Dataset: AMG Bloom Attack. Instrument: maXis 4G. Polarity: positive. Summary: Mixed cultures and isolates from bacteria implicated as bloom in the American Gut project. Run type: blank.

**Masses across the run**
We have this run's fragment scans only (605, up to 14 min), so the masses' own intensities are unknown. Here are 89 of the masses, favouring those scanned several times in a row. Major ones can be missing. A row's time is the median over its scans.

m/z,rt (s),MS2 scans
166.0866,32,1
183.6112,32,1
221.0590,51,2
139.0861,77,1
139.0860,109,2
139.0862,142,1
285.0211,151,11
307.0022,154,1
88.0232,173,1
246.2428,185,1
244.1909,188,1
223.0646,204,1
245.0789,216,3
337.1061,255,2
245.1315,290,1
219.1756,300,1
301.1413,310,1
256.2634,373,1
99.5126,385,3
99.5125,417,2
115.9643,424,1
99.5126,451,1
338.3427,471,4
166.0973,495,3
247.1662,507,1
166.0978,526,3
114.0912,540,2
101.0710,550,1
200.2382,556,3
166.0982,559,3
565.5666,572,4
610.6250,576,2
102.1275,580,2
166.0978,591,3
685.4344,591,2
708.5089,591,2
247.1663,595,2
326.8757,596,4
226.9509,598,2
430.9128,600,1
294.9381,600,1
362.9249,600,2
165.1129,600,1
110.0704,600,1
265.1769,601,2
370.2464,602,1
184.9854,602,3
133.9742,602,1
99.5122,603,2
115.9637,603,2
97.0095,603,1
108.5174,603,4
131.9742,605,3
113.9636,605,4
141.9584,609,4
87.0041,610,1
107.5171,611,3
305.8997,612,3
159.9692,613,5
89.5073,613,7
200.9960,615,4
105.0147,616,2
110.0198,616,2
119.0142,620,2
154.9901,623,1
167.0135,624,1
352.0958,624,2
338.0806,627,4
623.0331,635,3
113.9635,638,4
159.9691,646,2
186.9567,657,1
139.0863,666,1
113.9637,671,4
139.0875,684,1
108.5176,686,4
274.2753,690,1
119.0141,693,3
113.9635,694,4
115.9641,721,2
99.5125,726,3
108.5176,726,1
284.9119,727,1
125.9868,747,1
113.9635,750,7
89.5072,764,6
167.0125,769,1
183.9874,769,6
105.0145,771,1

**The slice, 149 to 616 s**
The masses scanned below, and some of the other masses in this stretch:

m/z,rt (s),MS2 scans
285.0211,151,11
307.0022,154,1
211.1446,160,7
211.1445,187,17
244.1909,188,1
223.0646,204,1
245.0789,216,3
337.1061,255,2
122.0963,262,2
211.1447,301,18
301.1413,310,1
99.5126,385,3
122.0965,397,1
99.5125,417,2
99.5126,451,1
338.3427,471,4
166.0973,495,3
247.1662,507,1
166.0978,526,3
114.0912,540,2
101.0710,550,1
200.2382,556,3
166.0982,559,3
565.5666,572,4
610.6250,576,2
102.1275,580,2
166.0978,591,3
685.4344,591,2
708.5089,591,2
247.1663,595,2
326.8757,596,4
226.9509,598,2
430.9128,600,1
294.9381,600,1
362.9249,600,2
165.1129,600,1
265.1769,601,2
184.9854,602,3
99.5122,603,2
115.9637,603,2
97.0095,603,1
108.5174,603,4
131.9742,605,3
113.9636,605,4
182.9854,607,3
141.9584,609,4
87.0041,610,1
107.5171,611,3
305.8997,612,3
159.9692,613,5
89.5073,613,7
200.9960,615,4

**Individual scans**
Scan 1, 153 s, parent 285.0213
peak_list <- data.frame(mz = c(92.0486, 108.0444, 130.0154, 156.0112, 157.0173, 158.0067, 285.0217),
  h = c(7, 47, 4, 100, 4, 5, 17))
Sulfachloropyridazine, C10H9ClN4O2S, [M+H]+, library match (level 2). SMILES Nc1ccc(S(=O)(=O)Nc2ccc(Cl)nn2)cc1 The isomer Sulfaclozine (Nc1ccc(S(=O)(=O)Nc2cncc(Cl)n2)cc1) fits about as well. Class: Benzenoids / Benzene and substituted derivatives.
Peak assignments: 285.0217 C10H10ClN4O2S+ (precursor); 156.0112 C6H6NO2S+; 130.0154 C4H5ClN3+; 108.0444 C6H6NO+; 92.0486 C6H6N+

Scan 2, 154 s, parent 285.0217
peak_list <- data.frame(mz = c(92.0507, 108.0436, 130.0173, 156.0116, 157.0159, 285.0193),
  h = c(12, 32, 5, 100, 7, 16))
C10H9ClN4O2S, seen as [M+H]+. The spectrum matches Sulfachloropyridazine, Nc1ccc(S(=O)(=O)Nc2ccc(Cl)nn2)cc1 (MSI level 2). Ambiguous: Sulfaclozine (Nc1ccc(S(=O)(=O)Nc2cncc(Cl)n2)cc1) fits too. (Benzenoids / Benzene and substituted derivatives).
Peak assignments: 285.0193 C10H10ClN4O2S+ (precursor); 156.0116 C6H6NO2S+; 130.0173 C4H5ClN3+; 108.0436 C6H6NO+; 92.0507 C6H6N+

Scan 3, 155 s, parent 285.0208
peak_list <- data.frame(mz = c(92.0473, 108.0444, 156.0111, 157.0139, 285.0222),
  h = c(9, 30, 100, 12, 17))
Best structure, with high confidence: Sulfachloropyridazine, Nc1ccc(S(=O)(=O)Nc2ccc(Cl)nn2)cc1 (C10H9ClN4O2S, [M+H]+). Confidence 0.91. Likely class: Benzene and substituted derivatives.
Peak assignments: 285.0222 C10H10ClN4O2S+ (precursor); 156.0111 C6H6NO2S+ (piece *S(=O)(=O)c1ccc(N)cc1); 108.0444 C6H6NO+
Chance of each structure for C10H9ClN4O2S [M+H]+: Sulfachloropyridazine, Nc1ccc(S(=O)(=O)Nc2ccc(Cl)nn2)cc1, p=91%; Sulfaclozine, Nc1ccc(S(=O)(=O)Nc2cncc(Cl)n2)cc1, p=4%; something else, p=5%

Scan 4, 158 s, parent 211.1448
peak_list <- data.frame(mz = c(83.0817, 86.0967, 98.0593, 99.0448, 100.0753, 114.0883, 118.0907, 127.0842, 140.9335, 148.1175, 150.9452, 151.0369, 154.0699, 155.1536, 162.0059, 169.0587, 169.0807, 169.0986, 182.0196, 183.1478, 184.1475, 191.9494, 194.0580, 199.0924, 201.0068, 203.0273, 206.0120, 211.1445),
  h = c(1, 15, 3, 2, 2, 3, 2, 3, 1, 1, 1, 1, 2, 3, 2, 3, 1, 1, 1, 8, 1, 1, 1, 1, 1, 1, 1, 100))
Composition C11H19N2O2+; not identified further. Confidence 0.94.
Peak assignments: 211.1445 C11H19N2O2+ (precursor); 183.1478 C10H19N2O+; 155.1536 C9H19N2+; 100.0753 C5H10NO+; 99.0448 C5H7O2+; 98.0593 C5H8NO+; 86.0967 C5H12N+
Chance of each structure for C11H18N2O2 [M+H]+: CCCCC1NC(=O)C2CCCN2C1=O, p=5%; Cyclo(proline-leucine), CC(C)CC1NC(=O)C2CCCN2C1=O, p=5%; something else, p=90%

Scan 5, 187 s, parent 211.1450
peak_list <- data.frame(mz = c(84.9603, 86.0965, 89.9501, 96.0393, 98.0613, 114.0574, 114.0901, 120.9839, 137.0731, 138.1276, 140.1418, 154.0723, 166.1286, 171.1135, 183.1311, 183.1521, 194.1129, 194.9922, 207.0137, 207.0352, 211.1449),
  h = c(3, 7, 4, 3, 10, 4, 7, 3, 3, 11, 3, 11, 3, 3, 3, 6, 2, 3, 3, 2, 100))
Cyclo(proline-leucine), CC(C)CC1NC(=O)C2CCCN2C1=O or a close isomer (C11H18N2O2, [M+H]+). Confidence 0.95. Likely class: Carboxylic acids and derivatives.
Peak assignments: 211.1449 C11H19N2O2+ (precursor); 171.1135 C8H15N2O2+; 140.1418 C9H18N+; 138.1276 C9H16N+; 114.0901 C6H12NO+; 98.0613 C5H8NO+; 86.0965 C5H12N+
Chance of each structure for C11H18N2O2 [M+H]+: Cyclo(proline-leucine), CC(C)CC1NC(=O)C2CCCN2C1=O, p=44%; CCCCC1NC(=O)C2CCCN2C1=O, p=5%; something else, p=51%

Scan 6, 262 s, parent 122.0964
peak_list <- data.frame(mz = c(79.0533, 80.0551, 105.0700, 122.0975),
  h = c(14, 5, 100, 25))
Composition C8H12N+; not identified further. Confidence 1.00. Likely class: Benzene and substituted derivatives.
Peak assignments: 122.0975 C8H12N+ (precursor); 105.0700 C8H9+; 79.0533 C6H7+

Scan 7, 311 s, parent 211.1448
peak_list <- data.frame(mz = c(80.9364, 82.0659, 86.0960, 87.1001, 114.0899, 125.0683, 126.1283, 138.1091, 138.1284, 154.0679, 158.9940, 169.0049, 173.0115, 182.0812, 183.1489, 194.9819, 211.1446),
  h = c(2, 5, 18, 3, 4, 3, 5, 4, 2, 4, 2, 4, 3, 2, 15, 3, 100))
Composition C11H19N2O2+; not identified further. Confidence 0.92. Likely class: Carboxylic acids and derivatives.
Peak assignments: 211.1446 C11H19N2O2+ (precursor); 183.1489 C10H19N2O+; 138.1284 C9H16N+; 126.1283 C8H16N+; 114.0899 C6H12NO+; 86.0960 C5H12N+; 82.0659 C5H8N+
Chance of each structure for C11H18N2O2 [M+H]+: Cyclo(proline-leucine), CC(C)CC1NC(=O)C2CCCN2C1=O, p=30%; something else, p=70%

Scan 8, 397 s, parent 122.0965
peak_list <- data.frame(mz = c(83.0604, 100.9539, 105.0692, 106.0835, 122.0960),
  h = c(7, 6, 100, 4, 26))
Composition C8H12N+; not identified further. Confidence 1.00.
Peak assignments: 122.0960 C8H12N+ (precursor); 105.0692 C8H9+

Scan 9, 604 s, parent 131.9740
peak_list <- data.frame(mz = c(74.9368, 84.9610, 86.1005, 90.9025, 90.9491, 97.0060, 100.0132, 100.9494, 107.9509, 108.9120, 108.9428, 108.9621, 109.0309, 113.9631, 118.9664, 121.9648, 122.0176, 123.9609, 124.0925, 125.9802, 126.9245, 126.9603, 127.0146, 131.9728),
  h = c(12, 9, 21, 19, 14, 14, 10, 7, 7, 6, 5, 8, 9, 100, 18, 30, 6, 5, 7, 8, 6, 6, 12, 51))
Reads as inorganic or metal-containing ion. Confidence 0.80.

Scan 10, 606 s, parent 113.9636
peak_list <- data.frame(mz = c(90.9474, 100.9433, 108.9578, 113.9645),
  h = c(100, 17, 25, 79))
Reads as inorganic or metal-containing ion. Confidence 0.80.

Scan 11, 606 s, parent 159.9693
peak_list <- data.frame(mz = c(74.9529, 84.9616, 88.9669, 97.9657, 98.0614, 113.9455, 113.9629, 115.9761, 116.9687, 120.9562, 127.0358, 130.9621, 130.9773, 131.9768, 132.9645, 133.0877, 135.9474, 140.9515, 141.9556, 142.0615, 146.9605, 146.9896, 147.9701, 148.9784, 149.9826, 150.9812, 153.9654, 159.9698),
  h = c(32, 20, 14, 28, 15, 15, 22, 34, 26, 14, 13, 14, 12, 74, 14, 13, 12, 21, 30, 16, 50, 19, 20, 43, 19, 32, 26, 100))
Reads as inorganic or metal-containing ion. This scan alone may not settle the call. Confidence 0.78.

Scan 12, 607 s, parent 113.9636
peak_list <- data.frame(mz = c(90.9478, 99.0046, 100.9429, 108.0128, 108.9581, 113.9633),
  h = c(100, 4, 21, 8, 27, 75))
Reads as inorganic or metal-containing ion. Confidence 0.80.

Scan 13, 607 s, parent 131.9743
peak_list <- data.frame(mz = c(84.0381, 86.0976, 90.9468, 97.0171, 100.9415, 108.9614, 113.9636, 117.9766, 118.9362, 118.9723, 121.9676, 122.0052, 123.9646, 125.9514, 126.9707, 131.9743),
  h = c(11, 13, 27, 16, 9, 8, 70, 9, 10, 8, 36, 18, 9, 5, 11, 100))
Reads as inorganic or metal-containing ion. Confidence 0.80.

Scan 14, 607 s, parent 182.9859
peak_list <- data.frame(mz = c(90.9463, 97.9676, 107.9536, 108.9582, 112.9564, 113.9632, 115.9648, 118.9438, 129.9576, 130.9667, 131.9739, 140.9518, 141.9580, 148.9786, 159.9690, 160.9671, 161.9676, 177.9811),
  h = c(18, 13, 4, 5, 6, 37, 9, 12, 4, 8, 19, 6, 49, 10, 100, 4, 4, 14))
Reads as inorganic or metal-containing ion. Confidence 0.80.

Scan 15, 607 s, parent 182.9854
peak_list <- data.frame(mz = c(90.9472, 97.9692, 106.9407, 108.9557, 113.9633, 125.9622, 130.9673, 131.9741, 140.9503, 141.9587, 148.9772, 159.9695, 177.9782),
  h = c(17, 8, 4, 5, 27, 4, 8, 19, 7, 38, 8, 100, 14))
Reads as inorganic or metal-containing ion. This scan alone may not settle the call. Confidence 0.78.

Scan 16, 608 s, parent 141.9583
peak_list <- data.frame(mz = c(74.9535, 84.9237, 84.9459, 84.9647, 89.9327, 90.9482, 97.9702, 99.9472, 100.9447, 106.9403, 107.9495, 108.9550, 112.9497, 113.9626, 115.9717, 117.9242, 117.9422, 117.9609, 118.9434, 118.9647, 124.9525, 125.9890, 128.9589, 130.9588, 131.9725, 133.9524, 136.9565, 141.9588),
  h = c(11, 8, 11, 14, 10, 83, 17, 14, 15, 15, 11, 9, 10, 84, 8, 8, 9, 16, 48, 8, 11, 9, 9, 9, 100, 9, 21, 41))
Reads as inorganic or metal-containing ion. Confidence 0.80.

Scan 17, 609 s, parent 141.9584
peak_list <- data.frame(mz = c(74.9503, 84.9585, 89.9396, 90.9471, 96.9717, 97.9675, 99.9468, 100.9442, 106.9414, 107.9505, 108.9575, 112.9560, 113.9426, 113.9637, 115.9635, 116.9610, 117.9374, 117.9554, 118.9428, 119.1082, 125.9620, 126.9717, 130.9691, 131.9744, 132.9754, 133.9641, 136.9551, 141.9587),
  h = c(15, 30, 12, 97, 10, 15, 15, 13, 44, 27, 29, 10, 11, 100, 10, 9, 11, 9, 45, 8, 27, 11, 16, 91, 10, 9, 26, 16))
Reads as inorganic or metal-containing ion. Confidence 0.80.

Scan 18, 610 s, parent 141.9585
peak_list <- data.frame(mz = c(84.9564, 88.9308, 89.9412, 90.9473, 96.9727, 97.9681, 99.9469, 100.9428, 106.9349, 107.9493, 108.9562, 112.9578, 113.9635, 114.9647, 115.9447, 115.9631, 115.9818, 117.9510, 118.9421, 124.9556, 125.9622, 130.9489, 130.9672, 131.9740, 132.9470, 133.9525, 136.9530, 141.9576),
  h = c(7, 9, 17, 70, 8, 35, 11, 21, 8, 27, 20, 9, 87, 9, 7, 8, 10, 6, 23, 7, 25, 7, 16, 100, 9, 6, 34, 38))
Reads as inorganic or metal-containing ion. Confidence 0.80.

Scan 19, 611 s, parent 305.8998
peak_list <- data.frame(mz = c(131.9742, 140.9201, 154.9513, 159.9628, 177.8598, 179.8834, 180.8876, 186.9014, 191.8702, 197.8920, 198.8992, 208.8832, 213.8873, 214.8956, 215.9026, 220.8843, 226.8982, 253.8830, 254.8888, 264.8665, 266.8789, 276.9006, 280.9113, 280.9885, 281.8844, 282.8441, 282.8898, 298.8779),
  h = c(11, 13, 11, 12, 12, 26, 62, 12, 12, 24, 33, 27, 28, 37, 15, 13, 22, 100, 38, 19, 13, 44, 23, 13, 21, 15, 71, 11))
Reads as inorganic or metal-containing ion. This scan alone may not settle the call. Confidence 0.77.

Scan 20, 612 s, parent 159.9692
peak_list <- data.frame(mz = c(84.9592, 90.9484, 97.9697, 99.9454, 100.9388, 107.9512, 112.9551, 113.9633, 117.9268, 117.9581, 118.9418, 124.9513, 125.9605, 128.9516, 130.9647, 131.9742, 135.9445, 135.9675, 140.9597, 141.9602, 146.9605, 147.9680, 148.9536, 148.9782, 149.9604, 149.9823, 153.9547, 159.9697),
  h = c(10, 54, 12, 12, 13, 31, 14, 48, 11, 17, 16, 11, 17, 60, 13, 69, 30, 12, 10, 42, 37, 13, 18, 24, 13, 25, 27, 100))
Reads as inorganic or metal-containing ion. This scan alone may not settle the call. Confidence 0.78.

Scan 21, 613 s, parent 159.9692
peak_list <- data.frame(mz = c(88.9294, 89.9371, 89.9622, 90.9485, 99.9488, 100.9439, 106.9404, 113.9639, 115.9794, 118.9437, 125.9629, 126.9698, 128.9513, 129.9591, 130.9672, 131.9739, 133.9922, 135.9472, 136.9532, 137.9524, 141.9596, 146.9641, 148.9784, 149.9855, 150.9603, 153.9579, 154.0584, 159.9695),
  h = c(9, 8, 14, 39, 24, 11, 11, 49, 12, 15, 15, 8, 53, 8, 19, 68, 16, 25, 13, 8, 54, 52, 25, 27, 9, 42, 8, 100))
Reads as inorganic or metal-containing ion. Confidence 0.80.

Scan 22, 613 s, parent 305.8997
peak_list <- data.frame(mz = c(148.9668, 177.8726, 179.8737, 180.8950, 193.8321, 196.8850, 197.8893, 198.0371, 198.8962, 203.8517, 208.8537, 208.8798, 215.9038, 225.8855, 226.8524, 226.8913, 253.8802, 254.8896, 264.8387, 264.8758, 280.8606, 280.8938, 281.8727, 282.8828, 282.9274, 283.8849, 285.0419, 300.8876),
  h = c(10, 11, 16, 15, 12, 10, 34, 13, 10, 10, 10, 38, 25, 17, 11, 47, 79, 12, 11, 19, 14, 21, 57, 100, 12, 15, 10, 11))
Reads as inorganic or metal-containing ion. This scan alone may not settle the call. Confidence 0.78.

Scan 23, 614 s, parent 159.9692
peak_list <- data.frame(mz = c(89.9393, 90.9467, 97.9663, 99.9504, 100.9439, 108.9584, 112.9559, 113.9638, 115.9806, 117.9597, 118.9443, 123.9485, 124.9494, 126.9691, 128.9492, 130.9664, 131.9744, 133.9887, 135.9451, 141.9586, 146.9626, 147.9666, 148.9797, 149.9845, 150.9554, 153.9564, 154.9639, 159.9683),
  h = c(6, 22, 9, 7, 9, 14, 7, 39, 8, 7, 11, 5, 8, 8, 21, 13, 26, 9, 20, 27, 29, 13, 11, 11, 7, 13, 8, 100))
Reads as inorganic or metal-containing ion. This scan alone may not settle the call. Confidence 0.78.

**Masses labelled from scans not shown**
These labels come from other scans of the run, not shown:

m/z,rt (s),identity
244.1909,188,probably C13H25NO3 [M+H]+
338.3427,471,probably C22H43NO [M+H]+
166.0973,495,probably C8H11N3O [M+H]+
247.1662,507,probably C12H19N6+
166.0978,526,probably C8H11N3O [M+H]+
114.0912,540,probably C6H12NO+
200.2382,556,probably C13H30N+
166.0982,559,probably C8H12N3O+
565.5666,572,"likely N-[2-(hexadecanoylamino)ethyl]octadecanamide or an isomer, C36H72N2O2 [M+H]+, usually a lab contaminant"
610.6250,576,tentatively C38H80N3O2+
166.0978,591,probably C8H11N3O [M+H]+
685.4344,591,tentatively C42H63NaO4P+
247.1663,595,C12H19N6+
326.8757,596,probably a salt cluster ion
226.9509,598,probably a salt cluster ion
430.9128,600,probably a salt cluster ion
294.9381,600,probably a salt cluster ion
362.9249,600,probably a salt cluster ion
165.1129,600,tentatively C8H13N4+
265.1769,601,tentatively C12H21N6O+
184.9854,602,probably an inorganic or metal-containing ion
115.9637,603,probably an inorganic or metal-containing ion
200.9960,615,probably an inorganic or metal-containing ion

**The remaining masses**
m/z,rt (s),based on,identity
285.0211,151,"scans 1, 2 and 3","putatively Sulfachloropyridazine or an isomer, C10H9ClN4O2S [M+H]+, often an added standard"
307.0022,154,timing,"probably [M+Na]+ of the molecule that gives 285.0211 (putatively Sulfachloropyridazine or an isomer), often an added standard"
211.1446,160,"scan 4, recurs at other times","C11H19N2O2+ (perhaps background, or a peak's tail)"
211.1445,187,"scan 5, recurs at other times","Cyclo(proline-leucine) or an isomer, C11H18N2O2 [M+H]+ (perhaps background, or a peak's tail)"
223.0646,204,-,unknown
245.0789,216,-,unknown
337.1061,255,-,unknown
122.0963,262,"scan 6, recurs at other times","C8H12N+ (perhaps background, or a peak's tail)"
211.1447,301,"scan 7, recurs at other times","C11H19N2O2+ (perhaps background, or a peak's tail)"
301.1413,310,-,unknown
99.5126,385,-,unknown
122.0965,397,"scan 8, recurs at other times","C8H12N+ (perhaps background, or a peak's tail)"
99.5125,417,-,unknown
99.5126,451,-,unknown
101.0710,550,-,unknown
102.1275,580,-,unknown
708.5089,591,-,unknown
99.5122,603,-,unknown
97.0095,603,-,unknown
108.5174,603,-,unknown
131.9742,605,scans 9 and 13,probably an inorganic or metal-containing ion
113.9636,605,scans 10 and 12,probably an inorganic or metal-containing ion
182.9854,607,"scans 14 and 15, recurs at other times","probably an inorganic or metal-containing ion (perhaps background, or a peak's tail)"
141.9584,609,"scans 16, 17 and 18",probably an inorganic or metal-containing ion
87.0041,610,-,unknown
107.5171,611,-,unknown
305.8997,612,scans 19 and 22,probably an inorganic or metal-containing ion
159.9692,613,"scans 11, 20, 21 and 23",probably an inorganic or metal-containing ion
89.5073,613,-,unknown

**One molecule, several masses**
- At 151 s, 2 masses probably come from one molecule, putatively Sulfachloropyridazine or an isomer (C10H9ClN4O2S), often an added standard: 285.0211 [M+H]+ and 307.0022 [M+Na]+.